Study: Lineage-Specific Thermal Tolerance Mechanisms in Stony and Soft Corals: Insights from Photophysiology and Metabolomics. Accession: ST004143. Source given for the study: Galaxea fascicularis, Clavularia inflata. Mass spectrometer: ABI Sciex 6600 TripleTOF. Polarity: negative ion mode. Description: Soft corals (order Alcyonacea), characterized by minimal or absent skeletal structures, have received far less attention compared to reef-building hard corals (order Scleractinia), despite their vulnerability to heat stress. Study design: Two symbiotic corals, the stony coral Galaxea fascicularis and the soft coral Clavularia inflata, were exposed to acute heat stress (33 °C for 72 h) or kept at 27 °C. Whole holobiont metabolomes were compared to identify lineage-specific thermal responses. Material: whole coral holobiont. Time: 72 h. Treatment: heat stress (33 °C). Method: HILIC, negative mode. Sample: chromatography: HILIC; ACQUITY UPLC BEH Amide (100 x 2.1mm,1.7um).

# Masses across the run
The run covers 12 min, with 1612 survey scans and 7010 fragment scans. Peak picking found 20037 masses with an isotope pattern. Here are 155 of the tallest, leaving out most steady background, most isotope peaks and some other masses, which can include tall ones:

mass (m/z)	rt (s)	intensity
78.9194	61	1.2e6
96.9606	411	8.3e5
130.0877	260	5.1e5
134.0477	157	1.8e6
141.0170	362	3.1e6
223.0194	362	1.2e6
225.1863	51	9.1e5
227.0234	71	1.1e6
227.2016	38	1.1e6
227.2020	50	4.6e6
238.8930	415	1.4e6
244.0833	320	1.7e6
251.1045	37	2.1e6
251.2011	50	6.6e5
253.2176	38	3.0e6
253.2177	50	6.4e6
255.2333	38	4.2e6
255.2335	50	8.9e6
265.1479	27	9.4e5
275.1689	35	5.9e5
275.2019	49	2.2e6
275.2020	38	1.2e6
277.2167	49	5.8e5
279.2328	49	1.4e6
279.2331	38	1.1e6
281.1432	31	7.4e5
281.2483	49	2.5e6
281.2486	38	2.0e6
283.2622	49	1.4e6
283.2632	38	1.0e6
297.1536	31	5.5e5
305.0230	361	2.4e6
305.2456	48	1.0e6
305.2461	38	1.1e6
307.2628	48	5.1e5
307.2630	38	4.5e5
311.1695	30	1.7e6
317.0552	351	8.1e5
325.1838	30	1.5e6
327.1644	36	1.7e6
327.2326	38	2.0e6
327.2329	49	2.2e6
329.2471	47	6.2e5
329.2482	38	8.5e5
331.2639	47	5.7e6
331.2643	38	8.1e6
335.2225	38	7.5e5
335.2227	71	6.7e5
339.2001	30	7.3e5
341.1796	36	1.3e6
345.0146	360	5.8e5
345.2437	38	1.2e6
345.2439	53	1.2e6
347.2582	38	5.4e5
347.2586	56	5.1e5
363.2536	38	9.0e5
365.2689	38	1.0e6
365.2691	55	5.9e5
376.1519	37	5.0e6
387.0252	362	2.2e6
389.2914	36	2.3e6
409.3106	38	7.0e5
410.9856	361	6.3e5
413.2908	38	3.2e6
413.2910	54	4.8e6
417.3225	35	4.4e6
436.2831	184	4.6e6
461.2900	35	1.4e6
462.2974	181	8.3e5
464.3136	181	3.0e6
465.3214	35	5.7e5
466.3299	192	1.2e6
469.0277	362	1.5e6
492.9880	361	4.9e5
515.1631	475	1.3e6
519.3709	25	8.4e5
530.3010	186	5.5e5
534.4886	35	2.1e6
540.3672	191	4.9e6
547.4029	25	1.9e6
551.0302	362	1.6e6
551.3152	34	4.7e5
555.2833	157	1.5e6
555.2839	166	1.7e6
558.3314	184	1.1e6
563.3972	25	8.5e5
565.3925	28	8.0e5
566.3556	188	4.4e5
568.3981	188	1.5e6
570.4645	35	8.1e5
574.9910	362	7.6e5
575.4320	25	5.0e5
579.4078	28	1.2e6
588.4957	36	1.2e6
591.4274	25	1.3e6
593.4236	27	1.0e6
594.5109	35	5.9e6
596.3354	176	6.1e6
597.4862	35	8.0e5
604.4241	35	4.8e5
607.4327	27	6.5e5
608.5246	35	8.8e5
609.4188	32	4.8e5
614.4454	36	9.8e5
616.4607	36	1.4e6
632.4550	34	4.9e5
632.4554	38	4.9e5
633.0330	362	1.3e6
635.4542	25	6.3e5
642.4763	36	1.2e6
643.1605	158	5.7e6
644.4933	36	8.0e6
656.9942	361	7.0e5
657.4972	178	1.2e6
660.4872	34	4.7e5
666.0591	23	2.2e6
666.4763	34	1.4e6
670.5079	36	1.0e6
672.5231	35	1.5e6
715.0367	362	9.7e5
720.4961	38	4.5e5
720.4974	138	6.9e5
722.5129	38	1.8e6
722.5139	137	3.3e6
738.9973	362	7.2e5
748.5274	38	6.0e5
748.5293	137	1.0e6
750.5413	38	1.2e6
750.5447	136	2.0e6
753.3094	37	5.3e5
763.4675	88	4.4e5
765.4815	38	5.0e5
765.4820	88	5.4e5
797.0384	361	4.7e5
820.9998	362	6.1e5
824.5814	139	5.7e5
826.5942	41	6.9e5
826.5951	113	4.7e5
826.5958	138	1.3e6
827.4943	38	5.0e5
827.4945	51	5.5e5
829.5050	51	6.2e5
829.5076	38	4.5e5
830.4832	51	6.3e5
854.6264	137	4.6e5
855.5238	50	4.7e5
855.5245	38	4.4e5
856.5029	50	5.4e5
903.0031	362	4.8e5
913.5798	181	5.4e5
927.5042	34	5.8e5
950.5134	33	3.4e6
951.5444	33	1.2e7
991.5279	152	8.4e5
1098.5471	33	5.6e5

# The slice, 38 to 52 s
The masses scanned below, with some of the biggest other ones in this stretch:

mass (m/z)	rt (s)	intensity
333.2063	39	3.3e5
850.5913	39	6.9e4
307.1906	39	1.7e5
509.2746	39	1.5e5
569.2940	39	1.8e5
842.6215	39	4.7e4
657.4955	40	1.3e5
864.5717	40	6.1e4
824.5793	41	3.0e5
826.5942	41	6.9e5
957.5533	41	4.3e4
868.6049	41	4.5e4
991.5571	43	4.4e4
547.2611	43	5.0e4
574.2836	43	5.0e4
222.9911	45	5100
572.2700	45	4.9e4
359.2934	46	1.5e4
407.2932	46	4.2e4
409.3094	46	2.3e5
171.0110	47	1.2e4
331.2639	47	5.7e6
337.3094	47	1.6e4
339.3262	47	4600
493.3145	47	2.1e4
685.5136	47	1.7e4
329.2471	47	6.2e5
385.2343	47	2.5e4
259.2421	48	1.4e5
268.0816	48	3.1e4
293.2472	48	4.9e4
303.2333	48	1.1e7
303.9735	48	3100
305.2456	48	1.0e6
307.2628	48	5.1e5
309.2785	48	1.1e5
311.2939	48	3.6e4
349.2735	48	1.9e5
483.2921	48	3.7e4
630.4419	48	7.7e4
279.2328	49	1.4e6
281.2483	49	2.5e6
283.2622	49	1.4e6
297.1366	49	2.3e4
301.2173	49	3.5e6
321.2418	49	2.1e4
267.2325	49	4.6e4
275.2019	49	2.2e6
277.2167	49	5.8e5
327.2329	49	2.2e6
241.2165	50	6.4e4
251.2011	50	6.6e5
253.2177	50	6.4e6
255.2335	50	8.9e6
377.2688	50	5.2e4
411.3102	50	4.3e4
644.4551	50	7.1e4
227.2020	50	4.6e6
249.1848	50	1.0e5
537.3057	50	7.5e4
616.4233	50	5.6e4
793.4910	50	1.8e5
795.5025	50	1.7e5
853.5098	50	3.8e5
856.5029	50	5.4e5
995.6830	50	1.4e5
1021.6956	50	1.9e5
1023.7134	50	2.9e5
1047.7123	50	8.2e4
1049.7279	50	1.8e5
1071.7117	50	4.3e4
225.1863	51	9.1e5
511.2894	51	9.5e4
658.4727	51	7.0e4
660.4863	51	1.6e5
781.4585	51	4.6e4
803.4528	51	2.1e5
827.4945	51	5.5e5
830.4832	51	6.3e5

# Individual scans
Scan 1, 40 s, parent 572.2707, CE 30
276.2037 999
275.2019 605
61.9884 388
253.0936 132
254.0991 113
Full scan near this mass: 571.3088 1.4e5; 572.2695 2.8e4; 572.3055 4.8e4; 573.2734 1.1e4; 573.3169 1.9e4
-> Unassigned. The spectrum may be mixed.

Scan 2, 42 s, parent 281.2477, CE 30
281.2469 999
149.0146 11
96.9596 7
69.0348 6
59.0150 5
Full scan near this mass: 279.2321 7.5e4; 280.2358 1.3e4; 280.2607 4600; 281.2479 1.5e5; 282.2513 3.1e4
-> Ion formula probably C18H33O2-.

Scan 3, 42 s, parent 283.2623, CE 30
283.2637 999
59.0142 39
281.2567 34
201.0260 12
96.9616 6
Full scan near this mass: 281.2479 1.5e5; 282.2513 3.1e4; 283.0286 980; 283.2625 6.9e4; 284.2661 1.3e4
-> Ion formula probably C18H35O2-.

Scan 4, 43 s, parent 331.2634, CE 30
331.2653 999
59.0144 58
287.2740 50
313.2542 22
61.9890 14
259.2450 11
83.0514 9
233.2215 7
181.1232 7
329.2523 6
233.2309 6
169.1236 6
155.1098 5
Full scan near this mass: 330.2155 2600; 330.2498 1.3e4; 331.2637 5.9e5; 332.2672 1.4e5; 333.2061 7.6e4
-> The ion is C22H35O2-. Likely class: Fatty Acyls. Possibly formed in the source.
Assigned peaks:
  m/z 59.0144 C2H3O2-
  m/z 83.0514 C5H7O-
  m/z 169.1236 C10H17O2-
  m/z 181.1232 C11H17O2-
  m/z 287.2740 C21H35- (loss of CO2)
  m/z 313.2542 C22H33O- (loss of H2O)
  m/z 331.2653 precursor

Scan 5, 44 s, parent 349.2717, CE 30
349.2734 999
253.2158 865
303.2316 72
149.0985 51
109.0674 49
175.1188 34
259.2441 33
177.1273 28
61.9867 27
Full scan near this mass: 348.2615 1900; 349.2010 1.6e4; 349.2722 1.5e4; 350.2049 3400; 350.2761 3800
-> The ion is C22H37O3-. This ion alone may not settle the call.
Assigned peaks:
  m/z 253.2158 C16H29O2- (loss of C6H8O)
  m/z 303.2316 C20H31O2- (loss of C2H6O)
  m/z 349.2734 precursor

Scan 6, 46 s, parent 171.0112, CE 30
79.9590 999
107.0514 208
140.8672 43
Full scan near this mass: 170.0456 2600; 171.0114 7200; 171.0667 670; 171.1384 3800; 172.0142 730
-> Ion formula probably C7H5O5-. What was isolated is the M+2 isotope of that ion.

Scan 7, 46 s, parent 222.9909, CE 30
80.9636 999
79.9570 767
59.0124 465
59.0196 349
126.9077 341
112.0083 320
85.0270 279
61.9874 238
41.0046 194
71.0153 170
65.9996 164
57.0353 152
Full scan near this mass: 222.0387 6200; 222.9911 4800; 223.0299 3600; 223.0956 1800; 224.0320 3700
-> The ion is C6H7O7S-. This scan alone may not settle the call. Much of the strong signal is not assigned to this ion. The spectrum may be mixed.

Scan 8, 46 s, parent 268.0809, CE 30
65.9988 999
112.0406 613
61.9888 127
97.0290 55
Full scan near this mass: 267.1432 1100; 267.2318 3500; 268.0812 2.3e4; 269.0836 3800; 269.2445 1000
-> Tentative formulas, best first: C12H14NO6-, score 0.84. If C12H14NO6-: fragment formulas: 112.0406 C5H6NO2-, 97.0290 C5H5O2-, 65.9988 C3NO-.

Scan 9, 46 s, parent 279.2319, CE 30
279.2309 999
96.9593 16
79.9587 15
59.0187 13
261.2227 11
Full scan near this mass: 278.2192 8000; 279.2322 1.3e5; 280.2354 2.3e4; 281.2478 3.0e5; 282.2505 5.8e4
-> Ion formula probably C18H31O2-. Possibly formed in the source.

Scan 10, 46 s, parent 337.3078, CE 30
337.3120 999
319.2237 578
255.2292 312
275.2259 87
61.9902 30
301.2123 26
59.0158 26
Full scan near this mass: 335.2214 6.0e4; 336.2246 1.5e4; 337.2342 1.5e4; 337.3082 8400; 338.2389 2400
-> Ion formula probably C22H41O2-. This scan alone may not settle the call. The spectrum may be mixed.

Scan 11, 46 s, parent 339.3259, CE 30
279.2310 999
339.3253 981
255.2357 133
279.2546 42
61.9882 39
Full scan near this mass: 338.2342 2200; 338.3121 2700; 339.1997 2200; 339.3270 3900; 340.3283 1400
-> Ion formula probably C22H43O2-. The spectrum may be mixed.

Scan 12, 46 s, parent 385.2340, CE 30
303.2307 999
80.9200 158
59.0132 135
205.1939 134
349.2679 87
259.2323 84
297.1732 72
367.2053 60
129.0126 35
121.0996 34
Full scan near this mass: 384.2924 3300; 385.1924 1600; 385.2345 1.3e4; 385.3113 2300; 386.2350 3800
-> Likely formula C22H36O4 ([M+Na-2H]-, ion C22H34NaO4-). This ion alone may not settle the call.
Assigned peaks:
  m/z 59.0132 C2H3O2-

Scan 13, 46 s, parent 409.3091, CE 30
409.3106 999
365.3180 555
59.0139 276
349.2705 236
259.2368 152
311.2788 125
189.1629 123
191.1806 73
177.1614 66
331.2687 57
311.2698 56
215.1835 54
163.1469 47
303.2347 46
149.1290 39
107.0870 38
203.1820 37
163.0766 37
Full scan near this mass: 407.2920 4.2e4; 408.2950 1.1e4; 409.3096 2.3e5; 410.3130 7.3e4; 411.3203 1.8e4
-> Ion formula probably C28H41O2-. This scan alone may not settle the call.

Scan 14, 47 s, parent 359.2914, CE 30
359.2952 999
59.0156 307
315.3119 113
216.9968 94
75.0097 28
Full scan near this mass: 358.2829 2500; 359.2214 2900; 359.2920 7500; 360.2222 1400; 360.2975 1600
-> Ion formula probably C22H40NaO2-. This ion alone may not settle the call.

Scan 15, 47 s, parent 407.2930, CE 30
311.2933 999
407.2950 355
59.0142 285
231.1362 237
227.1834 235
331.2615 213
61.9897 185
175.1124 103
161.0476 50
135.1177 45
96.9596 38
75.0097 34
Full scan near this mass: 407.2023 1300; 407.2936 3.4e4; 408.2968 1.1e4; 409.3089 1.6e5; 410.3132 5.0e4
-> Ion formula probably C28H39O2-. This scan alone may not settle the call. Much of the strong signal is not assigned to this ion.

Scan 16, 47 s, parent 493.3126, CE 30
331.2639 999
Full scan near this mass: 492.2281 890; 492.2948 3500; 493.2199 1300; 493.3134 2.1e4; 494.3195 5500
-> Tentative formulas, best first: C28H45O7-, score 0.46.

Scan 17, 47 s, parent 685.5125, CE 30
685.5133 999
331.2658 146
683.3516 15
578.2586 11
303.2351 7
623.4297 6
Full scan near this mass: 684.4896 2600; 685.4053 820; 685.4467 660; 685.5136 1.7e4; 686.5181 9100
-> Tentative formulas, best first: C35H73O12-, score 0.18.

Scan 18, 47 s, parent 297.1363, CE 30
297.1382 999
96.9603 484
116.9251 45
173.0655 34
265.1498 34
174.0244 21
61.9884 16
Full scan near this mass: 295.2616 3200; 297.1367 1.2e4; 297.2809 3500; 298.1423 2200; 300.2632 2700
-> Likely formula C12H26O6S ([M-H]-, ion C12H25O6S-). This scan alone may not settle the call.
Assigned peaks:
  m/z 96.9603 HO4S-
  m/z 297.1382 precursor

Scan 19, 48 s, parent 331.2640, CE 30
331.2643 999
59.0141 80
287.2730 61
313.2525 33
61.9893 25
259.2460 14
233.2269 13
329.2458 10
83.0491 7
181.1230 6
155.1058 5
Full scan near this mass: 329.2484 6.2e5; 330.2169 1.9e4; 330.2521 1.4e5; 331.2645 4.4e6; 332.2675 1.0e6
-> The ion is C22H35O2-.
Assigned peaks:
  m/z 59.0141 C2H3O2-
  m/z 83.0491 C5H7O-
  m/z 181.1230 C11H17O2-
  m/z 233.2269 C17H29- (loss of C5H6O2)
  m/z 287.2730 C21H35- (loss of CO2)
  m/z 313.2525 C22H33O- (loss of H2O)
  m/z 331.2643 precursor

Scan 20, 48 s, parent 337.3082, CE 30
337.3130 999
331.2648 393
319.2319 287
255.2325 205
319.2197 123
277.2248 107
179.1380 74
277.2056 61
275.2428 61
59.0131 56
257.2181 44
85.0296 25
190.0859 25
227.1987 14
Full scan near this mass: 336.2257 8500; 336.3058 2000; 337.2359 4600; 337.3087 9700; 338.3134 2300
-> Ion formula probably C22H41O2-. This scan alone may not settle the call.

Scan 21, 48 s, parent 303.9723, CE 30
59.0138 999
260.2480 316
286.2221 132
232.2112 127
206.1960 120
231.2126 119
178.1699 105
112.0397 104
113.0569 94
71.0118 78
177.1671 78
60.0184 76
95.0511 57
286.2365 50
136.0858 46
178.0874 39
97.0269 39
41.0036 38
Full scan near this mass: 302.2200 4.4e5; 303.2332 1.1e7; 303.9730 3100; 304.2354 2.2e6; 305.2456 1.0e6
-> Fragments with one fitting formula: 95.0511 C6H7O-, 59.0138 C2H3O2-. The spectrum may be mixed.

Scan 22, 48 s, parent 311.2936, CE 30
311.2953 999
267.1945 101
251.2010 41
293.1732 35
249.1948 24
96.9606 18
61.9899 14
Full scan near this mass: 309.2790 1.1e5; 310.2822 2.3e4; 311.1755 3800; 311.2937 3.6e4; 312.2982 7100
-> The ion is C20H39O2-. This scan alone may not settle the call.

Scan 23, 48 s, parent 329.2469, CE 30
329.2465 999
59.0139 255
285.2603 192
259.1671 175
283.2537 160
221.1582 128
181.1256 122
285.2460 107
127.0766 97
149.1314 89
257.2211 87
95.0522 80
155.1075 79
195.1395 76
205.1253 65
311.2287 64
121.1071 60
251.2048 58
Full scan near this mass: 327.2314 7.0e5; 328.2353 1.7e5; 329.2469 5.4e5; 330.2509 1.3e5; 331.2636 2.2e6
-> Tentatively the lipid FA 22:5 (C22H34O2, [M-H]-).

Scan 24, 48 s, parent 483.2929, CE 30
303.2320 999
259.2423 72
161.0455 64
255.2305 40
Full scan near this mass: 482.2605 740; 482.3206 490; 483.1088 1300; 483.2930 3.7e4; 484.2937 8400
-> Tentative formulas, best first: C26H43O8-, score 0.26. Mass differences fit C6H12O6 to 303.2320.

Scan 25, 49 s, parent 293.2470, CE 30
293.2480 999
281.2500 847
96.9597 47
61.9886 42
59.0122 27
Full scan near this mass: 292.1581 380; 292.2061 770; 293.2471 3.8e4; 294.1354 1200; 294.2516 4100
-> Likely formula C19H34O2 ([M-H]-, ion C19H33O2-). Likely class: Fatty Acyls.

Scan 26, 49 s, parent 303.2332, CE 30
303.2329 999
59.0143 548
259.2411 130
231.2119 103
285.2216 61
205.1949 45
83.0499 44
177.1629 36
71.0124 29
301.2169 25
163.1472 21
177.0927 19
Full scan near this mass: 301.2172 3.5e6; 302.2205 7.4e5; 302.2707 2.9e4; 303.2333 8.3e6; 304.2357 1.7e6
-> Likely formula C20H32O2 ([M-H]-, ion C20H31O2-). Likely class: Fatty Acyls.
Assigned peaks:
  m/z 59.0143 C2H3O2-
  m/z 83.0499 C5H7O-
  m/z 205.1949 C15H25- (loss of C5H6O2)
  m/z 231.2119 C17H27- (loss of C3H4O2)
  m/z 285.2216 C20H29O- (loss of H2O)
  m/z 303.2329 precursor

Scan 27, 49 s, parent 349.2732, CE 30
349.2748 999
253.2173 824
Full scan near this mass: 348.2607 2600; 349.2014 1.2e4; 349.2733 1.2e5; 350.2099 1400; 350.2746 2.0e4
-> Ion formula probably C22H37O3-.
Candidates for C22H38O3 [M-H]-, with the chance of each:
  3-[(E)-octadec-1-enyl]oxolane-2,5-dione, CCCCCCCCCCCCCCCCC=CC1CC(=O)OC1=O (10%)
  3-[(E)-nonadec-1-enyl]oxetane-2,4-dione, CCCCCCCCCCCCCCCCCC=CC1C(=O)OC1=O (3%)
  not listed (87%)
Assigned peaks:
  m/z 253.2173 C16H29O2- (loss of C6H8O)
  m/z 349.2748 precursor

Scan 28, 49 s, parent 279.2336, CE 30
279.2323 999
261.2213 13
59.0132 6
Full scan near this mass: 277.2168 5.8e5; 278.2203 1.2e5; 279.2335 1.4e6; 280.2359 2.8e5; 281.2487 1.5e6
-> Probably FA 18:2, C18H32O2, as [M-H]-.
Assigned peaks:
  m/z 59.0132 C2H3O2-
  m/z 261.2213 C18H29O- (loss of H2O)
  m/z 279.2323 precursor

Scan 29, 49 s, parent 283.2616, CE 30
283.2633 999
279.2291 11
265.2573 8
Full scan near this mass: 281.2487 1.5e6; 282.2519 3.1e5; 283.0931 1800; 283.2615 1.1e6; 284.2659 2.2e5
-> The ion is C18H35O2-. This scan alone may not settle the call.

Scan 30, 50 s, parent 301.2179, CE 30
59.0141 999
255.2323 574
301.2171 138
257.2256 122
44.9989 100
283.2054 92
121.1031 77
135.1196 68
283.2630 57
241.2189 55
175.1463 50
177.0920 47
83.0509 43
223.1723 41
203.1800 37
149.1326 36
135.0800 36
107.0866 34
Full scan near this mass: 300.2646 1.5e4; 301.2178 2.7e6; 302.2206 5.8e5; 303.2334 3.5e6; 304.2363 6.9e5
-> Tentatively the lipid FA 20:5 (C20H30O2, [M-H]-).
Assigned peaks:
  m/z 44.9989 CHO2-
  m/z 59.0141 C2H3O2-
  m/z 83.0509 C5H7O-
  m/z 121.1031 C9H13-
  m/z 177.0920 C11H13O2-
  m/z 257.2256 C19H29- (loss of CO2)
  m/z 283.2054 C20H27O- (loss of H2O)
  m/z 301.2171 precursor

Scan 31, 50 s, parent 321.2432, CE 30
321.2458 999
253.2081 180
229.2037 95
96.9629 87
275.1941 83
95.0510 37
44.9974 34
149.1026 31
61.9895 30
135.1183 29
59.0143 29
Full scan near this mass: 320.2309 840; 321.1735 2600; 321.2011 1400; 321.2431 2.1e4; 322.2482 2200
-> Ion formula probably C20H33O3-. This scan alone may not settle the call.

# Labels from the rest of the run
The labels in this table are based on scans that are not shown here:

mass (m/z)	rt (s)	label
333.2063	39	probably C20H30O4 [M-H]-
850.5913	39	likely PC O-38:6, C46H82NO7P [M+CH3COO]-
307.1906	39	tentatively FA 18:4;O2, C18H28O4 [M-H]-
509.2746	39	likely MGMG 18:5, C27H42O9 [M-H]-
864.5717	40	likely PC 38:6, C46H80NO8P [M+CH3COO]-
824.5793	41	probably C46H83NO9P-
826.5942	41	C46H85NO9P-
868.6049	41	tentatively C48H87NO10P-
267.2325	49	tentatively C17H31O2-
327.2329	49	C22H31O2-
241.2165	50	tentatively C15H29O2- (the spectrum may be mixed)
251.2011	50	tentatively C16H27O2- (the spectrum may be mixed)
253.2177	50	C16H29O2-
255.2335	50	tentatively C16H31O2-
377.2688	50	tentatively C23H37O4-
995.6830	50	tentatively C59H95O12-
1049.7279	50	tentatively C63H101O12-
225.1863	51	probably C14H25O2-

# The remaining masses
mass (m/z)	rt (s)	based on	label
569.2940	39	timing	probably [M+CH3COO]- of the molecule that gives 509.2746 (likely MGMG 18:5)
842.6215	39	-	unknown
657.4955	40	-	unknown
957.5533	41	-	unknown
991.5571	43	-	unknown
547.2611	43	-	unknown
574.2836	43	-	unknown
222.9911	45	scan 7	probably C6H7O7S- (the spectrum may be mixed)
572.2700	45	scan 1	unknown
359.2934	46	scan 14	tentatively C22H40NaO2-
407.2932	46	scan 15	tentatively C28H39O2- (the spectrum may be mixed)
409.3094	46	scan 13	tentatively C28H41O2-
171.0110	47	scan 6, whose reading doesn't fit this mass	unknown
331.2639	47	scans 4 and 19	C22H35O2-
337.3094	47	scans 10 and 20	tentatively C22H41O2- (the spectrum may be mixed)
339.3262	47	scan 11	tentatively C22H43O2- (the spectrum may be mixed)
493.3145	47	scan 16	unknown
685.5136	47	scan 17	unknown
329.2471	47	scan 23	tentatively FA 22:5, C22H34O2 [M-H]-
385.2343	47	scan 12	probably C22H36O4 [M+Na-2H]-
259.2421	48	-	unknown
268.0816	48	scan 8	unknown
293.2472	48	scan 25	probably C19H34O2 [M-H]-
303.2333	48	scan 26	probably C20H32O2 [M-H]-
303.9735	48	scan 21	unknown
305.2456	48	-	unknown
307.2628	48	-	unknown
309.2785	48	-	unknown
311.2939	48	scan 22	probably C20H39O2-
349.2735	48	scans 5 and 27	probably C22H37O3-
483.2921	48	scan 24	unknown
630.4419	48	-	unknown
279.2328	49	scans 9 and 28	likely FA 18:2, C18H32O2 [M-H]-
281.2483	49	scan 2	tentatively C18H33O2-
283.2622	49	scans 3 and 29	tentatively C18H35O2-
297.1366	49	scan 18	probably C12H26O6S [M-H]-
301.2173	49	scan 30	tentatively FA 20:5, C20H30O2 [M-H]-
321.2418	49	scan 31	tentatively C20H33O3-
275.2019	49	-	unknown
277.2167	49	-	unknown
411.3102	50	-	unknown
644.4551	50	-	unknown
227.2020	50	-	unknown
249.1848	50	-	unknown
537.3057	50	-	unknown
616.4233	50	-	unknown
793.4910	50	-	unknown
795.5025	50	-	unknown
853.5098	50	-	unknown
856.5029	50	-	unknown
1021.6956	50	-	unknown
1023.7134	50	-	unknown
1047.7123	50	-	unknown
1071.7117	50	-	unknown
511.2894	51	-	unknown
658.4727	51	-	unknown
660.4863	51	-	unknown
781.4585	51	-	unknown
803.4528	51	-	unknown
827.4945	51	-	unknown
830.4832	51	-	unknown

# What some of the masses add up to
- At 39 s, 2 masses probably come from one molecule, likely MGMG 18:5 (C27H42O9): 509.2746 [M-H]- and 569.2940 [M+CH3COO]-.